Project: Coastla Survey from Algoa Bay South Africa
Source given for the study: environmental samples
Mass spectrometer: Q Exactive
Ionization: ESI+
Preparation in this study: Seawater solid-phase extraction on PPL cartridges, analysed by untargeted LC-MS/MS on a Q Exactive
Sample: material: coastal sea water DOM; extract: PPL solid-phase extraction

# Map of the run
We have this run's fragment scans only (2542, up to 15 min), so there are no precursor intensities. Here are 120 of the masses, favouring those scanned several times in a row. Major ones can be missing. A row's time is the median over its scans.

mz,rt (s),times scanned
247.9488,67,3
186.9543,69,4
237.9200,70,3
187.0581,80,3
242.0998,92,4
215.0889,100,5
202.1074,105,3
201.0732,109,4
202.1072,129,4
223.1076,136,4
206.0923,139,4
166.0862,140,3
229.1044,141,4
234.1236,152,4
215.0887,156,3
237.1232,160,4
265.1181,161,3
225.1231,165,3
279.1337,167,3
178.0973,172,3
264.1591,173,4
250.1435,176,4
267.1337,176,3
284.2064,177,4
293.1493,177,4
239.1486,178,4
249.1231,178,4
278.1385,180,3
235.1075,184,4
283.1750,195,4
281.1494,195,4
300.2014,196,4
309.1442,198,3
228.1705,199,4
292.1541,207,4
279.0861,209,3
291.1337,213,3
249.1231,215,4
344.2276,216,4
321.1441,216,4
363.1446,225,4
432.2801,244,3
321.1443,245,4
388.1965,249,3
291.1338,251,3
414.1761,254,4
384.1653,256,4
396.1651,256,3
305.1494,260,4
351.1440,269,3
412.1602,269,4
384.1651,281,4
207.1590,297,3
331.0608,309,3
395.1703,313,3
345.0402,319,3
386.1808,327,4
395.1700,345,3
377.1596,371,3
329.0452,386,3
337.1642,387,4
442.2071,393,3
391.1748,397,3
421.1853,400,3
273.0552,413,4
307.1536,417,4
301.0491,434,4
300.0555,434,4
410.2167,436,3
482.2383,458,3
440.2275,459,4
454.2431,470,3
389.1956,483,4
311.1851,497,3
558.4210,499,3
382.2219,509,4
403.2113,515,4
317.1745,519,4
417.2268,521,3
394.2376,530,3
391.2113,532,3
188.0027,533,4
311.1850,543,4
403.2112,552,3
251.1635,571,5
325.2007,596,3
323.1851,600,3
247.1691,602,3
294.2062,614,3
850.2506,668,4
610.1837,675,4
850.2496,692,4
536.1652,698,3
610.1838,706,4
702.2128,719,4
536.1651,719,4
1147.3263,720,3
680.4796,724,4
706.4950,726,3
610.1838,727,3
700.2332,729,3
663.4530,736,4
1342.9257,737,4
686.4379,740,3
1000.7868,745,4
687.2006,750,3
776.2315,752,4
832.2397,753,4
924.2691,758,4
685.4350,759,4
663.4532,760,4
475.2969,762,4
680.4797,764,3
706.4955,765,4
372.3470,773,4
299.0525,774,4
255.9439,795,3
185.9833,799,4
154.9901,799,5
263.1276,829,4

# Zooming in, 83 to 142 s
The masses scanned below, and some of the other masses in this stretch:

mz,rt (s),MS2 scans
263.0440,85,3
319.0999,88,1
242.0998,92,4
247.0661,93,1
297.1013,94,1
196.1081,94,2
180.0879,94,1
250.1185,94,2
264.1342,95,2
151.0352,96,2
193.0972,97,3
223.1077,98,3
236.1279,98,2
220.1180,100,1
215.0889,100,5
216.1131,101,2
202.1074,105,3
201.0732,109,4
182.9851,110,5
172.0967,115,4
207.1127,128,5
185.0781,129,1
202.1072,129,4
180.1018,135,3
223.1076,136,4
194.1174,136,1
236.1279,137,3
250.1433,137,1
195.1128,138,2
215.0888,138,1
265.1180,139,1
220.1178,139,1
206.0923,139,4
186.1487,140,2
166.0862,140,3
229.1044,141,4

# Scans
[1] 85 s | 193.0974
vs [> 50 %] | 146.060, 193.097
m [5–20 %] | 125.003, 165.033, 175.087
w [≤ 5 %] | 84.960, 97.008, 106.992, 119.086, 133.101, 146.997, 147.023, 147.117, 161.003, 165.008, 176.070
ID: [M+H]+ of C10H12N2O2; best candidate, uncertain: 3-[2-(hydroxyamino)ethyl]-1H-indol-5-ol, ONCCc1c[nH]c2ccc(O)cc12.
Structure candidates for C10H12N2O2 [M+H]+, most likely first: 3-[2-(hydroxyamino)ethyl]-1H-indol-5-ol, ONCCc1c[nH]c2ccc(O)cc12: 0.59 | O=c1cccc2n1CC1CC2CNO1 (in silico): 0.03 | not listed: 0.38
Assigned peaks: 193.097 C10H13N2O2+ (precursor) | 175.087 C10H11N2O+ | 146.060 C9H8NO+

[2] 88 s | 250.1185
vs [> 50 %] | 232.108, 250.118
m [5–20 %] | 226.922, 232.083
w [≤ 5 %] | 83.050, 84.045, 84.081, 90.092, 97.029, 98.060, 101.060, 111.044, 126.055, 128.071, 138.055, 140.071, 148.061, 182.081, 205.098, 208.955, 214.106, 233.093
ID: Best ion formula, uncertain: C12H16N3O3+.
Assigned peaks: 250.118 C12H16N3O3+ (precursor) | 233.093 C12H13N2O3+ | 232.108 C12H14N3O2+ | 140.071 C7H10NO2+ | 138.055 C7H8NO2+ | 128.071 C6H10NO2+ | 126.055 C6H8NO2+ | 111.044 C6H7O2+ | 90.092 C4H12NO+

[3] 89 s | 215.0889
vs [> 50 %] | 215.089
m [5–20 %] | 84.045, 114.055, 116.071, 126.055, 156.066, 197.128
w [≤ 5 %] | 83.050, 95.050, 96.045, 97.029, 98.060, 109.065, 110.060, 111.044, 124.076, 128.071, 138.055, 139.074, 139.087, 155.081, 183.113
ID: Best ion formula, uncertain: C8H16NaO5+. This scan alone may not settle the call.

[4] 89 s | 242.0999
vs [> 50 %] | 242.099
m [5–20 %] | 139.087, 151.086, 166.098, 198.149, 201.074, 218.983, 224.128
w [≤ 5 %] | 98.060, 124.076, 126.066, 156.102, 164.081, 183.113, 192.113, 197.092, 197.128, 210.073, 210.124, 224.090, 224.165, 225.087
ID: Best ion formula, uncertain: C9H17NNaO5+. This scan alone may not settle the call.

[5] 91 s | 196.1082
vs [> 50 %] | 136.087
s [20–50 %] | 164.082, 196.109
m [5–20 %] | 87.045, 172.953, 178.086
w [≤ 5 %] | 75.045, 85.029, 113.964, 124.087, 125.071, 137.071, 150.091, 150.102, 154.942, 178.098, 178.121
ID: Ion C9H14N3O2+, likely [M+H]+ of C9H13N3O2; structure open.
Structure candidates for C9H13N3O2 [M+H]+, most likely first: N-(4,6-dimethylpyrimidin-2-yl)-2-methoxyacetamide, COCC(=O)Nc1nc(C)cc(C)n1: 0.10 | not listed: 0.90
Assigned peaks: 196.109 C9H14N3O2+ (precursor) | 164.082 C8H10N3O+ | 136.087 C7H10N3+ | 87.045 C4H7O2+

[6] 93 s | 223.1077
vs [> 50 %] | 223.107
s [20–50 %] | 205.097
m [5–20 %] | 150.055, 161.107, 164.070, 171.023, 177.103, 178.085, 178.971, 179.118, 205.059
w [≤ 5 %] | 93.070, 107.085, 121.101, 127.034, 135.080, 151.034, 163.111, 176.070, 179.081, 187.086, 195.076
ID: Ion C11H15N2O3+, likely [M+H]+ of C11H14N2O3; structure open.
Assigned peaks: 223.107 C11H15N2O3+ (precursor) | 205.097 C11H13N2O2+ | 195.076 C9H11N2O3+ | 187.086 C11H11N2O+ | 179.118 C10H15N2O+ | 177.103 C10H13N2O+ | 176.070 C10H10NO2+ | 150.055 C8H8NO2+ | 107.085 C8H11+ | 93.070 C7H9+

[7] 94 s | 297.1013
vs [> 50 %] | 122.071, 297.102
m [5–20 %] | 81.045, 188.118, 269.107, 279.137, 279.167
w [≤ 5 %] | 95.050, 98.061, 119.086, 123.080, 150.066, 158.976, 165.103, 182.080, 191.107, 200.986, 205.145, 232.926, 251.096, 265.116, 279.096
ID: Ion formula C12H17N4O3S+; adduct and structure open.
Assigned peaks: 297.102 C12H17N4O3S+ (precursor) | 269.107 C11H17N4O2S+ | 188.118 C11H14N3+ | 122.071 C6H8N3+ | 81.045 C4H5N2+

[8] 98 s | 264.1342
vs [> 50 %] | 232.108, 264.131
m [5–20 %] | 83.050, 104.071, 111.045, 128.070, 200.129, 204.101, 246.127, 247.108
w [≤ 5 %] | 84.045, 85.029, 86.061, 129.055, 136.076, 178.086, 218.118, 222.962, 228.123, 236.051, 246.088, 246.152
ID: Ranked ion formulas (unconfirmed): C13H18N3O3+, score 0.90. If right, neutral C13H17N3O3, [M+H]+. Assuming C13H18N3O3+: assigned product ions: 247.108 C13H15N2O3+, 232.108 C12H14N3O2+, 128.070 C6H10NO2+, 111.045 C6H7O2+, 104.071 C4H10NO2+, 85.029 C4H5O2+, 84.045 C4H6NO+, 83.050 C5H7O+. Mass differences fit CH4O to 232.108.

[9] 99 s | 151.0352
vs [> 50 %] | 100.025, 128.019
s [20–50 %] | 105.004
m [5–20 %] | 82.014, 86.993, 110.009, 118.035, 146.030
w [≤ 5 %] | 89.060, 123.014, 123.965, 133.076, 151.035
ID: Likely magnesium adduct ion: MgC5H7N2O2+.

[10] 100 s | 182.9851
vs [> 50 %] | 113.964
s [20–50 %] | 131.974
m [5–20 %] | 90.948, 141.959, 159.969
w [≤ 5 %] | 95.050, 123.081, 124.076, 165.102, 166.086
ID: Likely iron adduct ion: FeC5H7N2O2+. This scan alone may not settle the call.

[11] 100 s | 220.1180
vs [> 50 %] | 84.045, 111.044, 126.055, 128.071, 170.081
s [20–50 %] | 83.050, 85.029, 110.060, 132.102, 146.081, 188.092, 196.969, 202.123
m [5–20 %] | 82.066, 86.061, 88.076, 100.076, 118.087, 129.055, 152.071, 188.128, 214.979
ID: Ion C9H18NO5+, likely [M+H]+ of C9H17NO5; structure open.
Assigned peaks: 188.092 C8H14NO4+ | 170.081 C8H12NO3+ | 152.071 C8H10NO2+ | 146.081 C6H12NO3+ | 132.102 C6H14NO2+ | 129.055 C6H9O3+ | 128.071 C6H10NO2+ | 126.055 C6H8NO2+ | 118.087 C5H12NO2+ | 111.044 C6H7O2+ | 110.060 C6H8NO+ | 100.076 C5H10NO+ | 88.076 C4H10NO+ | 86.061 C4H8NO+ | 85.029 C4H5O2+ | 84.045 C4H6NO+ | 83.050 C5H7O+ | 82.066 C5H8N+

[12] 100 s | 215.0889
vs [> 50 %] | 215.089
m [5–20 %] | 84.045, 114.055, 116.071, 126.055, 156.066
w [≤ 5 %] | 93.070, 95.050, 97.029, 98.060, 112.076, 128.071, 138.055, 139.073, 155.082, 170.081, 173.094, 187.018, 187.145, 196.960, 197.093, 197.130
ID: Fragments with one fitting formula: 170.081 C8H12NO3+, 156.066 C7H10NO3+, 155.082 C7H11N2O2+, 138.055 C7H8NO2+, 112.076 C6H10NO+, 98.060 C5H8NO+.

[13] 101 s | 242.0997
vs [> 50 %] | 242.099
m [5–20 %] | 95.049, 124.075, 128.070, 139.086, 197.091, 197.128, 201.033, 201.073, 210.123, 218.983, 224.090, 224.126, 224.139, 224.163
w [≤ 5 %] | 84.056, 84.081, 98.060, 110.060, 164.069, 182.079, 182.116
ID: Best ion formula, uncertain: C9H17NNaO5+. Another ion of the same compound would help confirm this.
Assigned peaks: 242.099 C9H17NNaO5+ (precursor) | 224.090 C9H15NNaO4+ | 201.073 C7H14NaO5+ | 182.079 C7H13NNaO3+ | 128.070 C6H10NO2+ | 124.075 C7H10NO+ | 110.060 C6H8NO+ | 98.060 C5H8NO+ | 95.049 C6H7O+ | 84.081 C5H10N+

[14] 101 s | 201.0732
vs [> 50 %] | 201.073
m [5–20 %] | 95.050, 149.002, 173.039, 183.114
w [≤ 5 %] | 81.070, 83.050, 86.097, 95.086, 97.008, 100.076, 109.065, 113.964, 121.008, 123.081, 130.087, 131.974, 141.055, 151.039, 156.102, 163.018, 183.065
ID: Unassigned.

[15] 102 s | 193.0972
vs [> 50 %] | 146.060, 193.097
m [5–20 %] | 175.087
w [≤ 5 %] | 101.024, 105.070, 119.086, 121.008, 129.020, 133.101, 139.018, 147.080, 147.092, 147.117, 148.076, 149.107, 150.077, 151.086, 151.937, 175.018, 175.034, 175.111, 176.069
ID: [M+H]+ of C10H12N2O2; best candidate, uncertain: 3-[2-(hydroxyamino)ethyl]-1H-indol-5-ol, ONCCc1c[nH]c2ccc(O)cc12.
Structure candidates for C10H12N2O2 [M+H]+, most likely first: 3-[2-(hydroxyamino)ethyl]-1H-indol-5-ol, ONCCc1c[nH]c2ccc(O)cc12: 0.59 | O=c1cccc2n1CC1CC2CNO1 (in silico): 0.03 | not listed: 0.38
Assigned peaks: 193.097 C10H13N2O2+ (precursor) | 175.087 C10H11N2O+ | 146.060 C9H8NO+

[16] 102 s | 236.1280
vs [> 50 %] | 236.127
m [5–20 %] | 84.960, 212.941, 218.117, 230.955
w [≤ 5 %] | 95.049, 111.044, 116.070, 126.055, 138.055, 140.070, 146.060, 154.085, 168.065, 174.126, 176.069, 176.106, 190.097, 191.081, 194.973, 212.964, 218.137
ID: Best ion formula, uncertain: C13H18NO3+.
Assigned peaks: 236.127 C13H18NO3+ (precursor) | 218.117 C13H16NO2+ | 176.106 C11H14NO+ | 168.065 C8H10NO3+ | 154.085 C8H12NO2+ | 146.060 C9H8NO+ | 140.070 C7H10NO2+ | 138.055 C7H8NO2+ | 126.055 C6H8NO2+ | 116.070 C5H10NO2+ | 111.044 C6H7O2+ | 95.049 C6H7O+

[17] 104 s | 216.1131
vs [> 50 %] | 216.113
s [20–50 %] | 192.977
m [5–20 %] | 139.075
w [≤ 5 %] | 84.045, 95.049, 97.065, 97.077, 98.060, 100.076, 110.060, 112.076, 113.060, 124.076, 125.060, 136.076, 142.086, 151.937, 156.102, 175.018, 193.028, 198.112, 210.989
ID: Best ion formula, uncertain: C12H14N3O+. Another ion of the same compound would help confirm this.

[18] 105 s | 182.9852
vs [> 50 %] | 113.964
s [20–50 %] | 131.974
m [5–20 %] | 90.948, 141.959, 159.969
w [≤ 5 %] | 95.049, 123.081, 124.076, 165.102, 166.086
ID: Likely iron adduct ion: FeC5H7N2O2+. This scan alone may not settle the call.

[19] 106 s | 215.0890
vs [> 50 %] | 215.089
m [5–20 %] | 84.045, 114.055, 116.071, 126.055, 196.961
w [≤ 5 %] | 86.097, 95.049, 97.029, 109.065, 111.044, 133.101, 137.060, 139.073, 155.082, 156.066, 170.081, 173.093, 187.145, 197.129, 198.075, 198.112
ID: Fragments with one fitting formula: 170.081 C8H12NO3+, 156.066 C7H10NO3+, 155.082 C7H11N2O2+, 84.045 C4H6NO+.

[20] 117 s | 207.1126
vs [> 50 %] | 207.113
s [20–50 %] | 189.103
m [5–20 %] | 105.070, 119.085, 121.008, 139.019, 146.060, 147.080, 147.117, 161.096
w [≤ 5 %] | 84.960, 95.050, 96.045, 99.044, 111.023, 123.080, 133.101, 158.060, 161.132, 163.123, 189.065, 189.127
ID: Ion formula C11H15N2O2+; adduct and structure open.
Assigned peaks: 207.113 C11H15N2O2+ (precursor) | 189.103 C11H13N2O+ | 163.123 C10H15N2+ | 158.060 C10H8NO+ | 147.080 C10H11O+ | 146.060 C9H8NO+ | 119.085 C9H11+ | 105.070 C8H9+ | 99.044 C5H7O2+ | 96.045 C5H6NO+ | 95.050 C6H7O+

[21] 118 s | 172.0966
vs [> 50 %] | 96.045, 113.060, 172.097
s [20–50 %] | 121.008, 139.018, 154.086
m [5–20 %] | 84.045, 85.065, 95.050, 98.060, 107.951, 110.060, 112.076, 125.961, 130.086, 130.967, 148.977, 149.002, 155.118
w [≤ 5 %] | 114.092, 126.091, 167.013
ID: Ion formula C8H14NO3+; adduct and structure open.
Assigned peaks: 172.097 C8H14NO3+ (precursor) | 154.086 C8H12NO2+ | 130.086 C6H12NO2+ | 126.091 C7H12NO+ | 114.092 C6H12NO+ | 113.060 C6H9O2+ | 112.076 C6H10NO+ | 110.060 C6H8NO+ | 98.060 C5H8NO+ | 96.045 C5H6NO+ | 95.050 C6H7O+ | 85.065 C5H9O+ | 84.045 C4H6NO+

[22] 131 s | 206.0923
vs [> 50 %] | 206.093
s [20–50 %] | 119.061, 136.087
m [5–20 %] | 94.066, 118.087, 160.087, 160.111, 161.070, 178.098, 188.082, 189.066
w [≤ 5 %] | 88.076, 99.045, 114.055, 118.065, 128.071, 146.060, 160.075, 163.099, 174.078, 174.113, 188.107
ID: Ion formula C10H12N3O2+; adduct and structure open.
Assigned peaks: 206.093 C10H12N3O2+ (precursor) | 189.066 C10H9N2O2+ | 188.082 C10H10N3O+ | 178.098 C9H12N3O+ | 160.087 C9H10N3+ | 146.060 C9H8NO+ | 136.087 C7H10N3+ | 128.071 C6H10NO2+ | 119.061 C7H7N2+ | 118.065 C8H8N+ | 114.055 C5H8NO2+ | 99.045 C5H7O2+ | 94.066 C6H8N+

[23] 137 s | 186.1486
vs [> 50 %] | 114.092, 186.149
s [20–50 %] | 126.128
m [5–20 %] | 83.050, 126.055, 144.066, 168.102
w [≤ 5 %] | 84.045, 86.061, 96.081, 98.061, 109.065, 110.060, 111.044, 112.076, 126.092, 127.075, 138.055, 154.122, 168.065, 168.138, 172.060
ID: Ion formula C10H20NO2+; adduct and structure open.
Assigned peaks: 186.149 C10H20NO2+ (precursor) | 168.138 C10H18NO+ | 126.128 C8H16N+ | 126.092 C7H12NO+ | 114.092 C6H12NO+ | 98.061 C5H8NO+ | 83.050 C5H7O+

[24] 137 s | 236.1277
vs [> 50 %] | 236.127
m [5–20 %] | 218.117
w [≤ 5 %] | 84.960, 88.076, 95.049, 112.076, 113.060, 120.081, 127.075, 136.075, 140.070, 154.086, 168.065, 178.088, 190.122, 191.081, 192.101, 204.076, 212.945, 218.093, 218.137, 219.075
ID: Ion formula C13H18NO3+; adduct and structure open.
Assigned peaks: 236.127 C13H18NO3+ (precursor) | 218.117 C13H16NO2+ | 192.101 C11H14NO2+ | 190.122 C12H16NO+ | 168.065 C8H10NO3+ | 154.086 C8H12NO2+ | 140.070 C7H10NO2+ | 136.075 C8H10NO+ | 127.075 C7H11O2+ | 120.081 C8H10N+ | 113.060 C6H9O2+ | 112.076 C6H10NO+ | 95.049 C6H7O+ | 88.076 C4H10NO+

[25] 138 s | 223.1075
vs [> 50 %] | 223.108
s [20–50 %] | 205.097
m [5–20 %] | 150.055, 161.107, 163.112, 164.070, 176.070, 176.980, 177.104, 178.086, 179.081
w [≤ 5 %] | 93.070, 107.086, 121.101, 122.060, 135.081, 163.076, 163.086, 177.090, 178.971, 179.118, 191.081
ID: Ion C11H15N2O3+, likely [M+H]+ of C11H14N2O3; structure open.
Assigned peaks: 223.108 C11H15N2O3+ (precursor) | 205.097 C11H13N2O2+ | 191.081 C10H11N2O2+ | 179.118 C10H15N2O+ | 179.081 C9H11N2O2+ | 178.086 C10H12NO2+ | 176.070 C10H10NO2+ | 164.070 C9H10NO2+ | 163.086 C9H11N2O+ | 163.076 C10H11O2+ | 150.055 C8H8NO2+ | 122.060 C7H8NO+ | 107.086 C8H11+ | 93.070 C7H9+

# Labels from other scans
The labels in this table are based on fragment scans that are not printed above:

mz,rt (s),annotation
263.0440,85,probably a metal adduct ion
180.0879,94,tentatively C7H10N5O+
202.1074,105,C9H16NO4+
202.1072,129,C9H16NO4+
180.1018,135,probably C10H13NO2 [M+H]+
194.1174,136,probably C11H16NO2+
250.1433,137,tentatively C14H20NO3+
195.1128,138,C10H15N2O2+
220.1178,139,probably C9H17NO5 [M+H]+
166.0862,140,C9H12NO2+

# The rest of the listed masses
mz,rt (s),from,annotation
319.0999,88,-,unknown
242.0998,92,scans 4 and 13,tentatively C9H17NNaO5+
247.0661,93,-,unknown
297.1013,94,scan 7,C12H17N4O3S+
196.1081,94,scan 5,probably C9H13N3O2 [M+H]+
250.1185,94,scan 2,tentatively C12H16N3O3+
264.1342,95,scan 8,unknown
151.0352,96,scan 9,probably a magnesium adduct ion
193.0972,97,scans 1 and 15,"tentatively 3-[2-(hydroxyamino)ethyl]-1H-indol-5-ol, C10H12N2O2 [M+H]+"
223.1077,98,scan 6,probably C11H14N2O3 [M+H]+
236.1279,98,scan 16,tentatively C13H18NO3+
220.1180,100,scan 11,probably C9H17NO5 [M+H]+
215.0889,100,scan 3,tentatively C8H16NaO5+
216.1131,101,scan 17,tentatively C12H14N3O+
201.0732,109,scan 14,unknown
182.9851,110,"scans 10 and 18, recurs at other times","probably an iron adduct ion (perhaps background, or a peak's tail)"
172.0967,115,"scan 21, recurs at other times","C8H14NO3+ (perhaps background, or a peak's tail)"
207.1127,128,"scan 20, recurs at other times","C11H15N2O2+ (perhaps background, or a peak's tail)"
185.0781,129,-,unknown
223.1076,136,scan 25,probably C11H14N2O3 [M+H]+
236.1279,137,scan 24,C13H18NO3+
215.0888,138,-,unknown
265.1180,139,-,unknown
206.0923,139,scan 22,C10H12N3O2+
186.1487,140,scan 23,C10H20NO2+
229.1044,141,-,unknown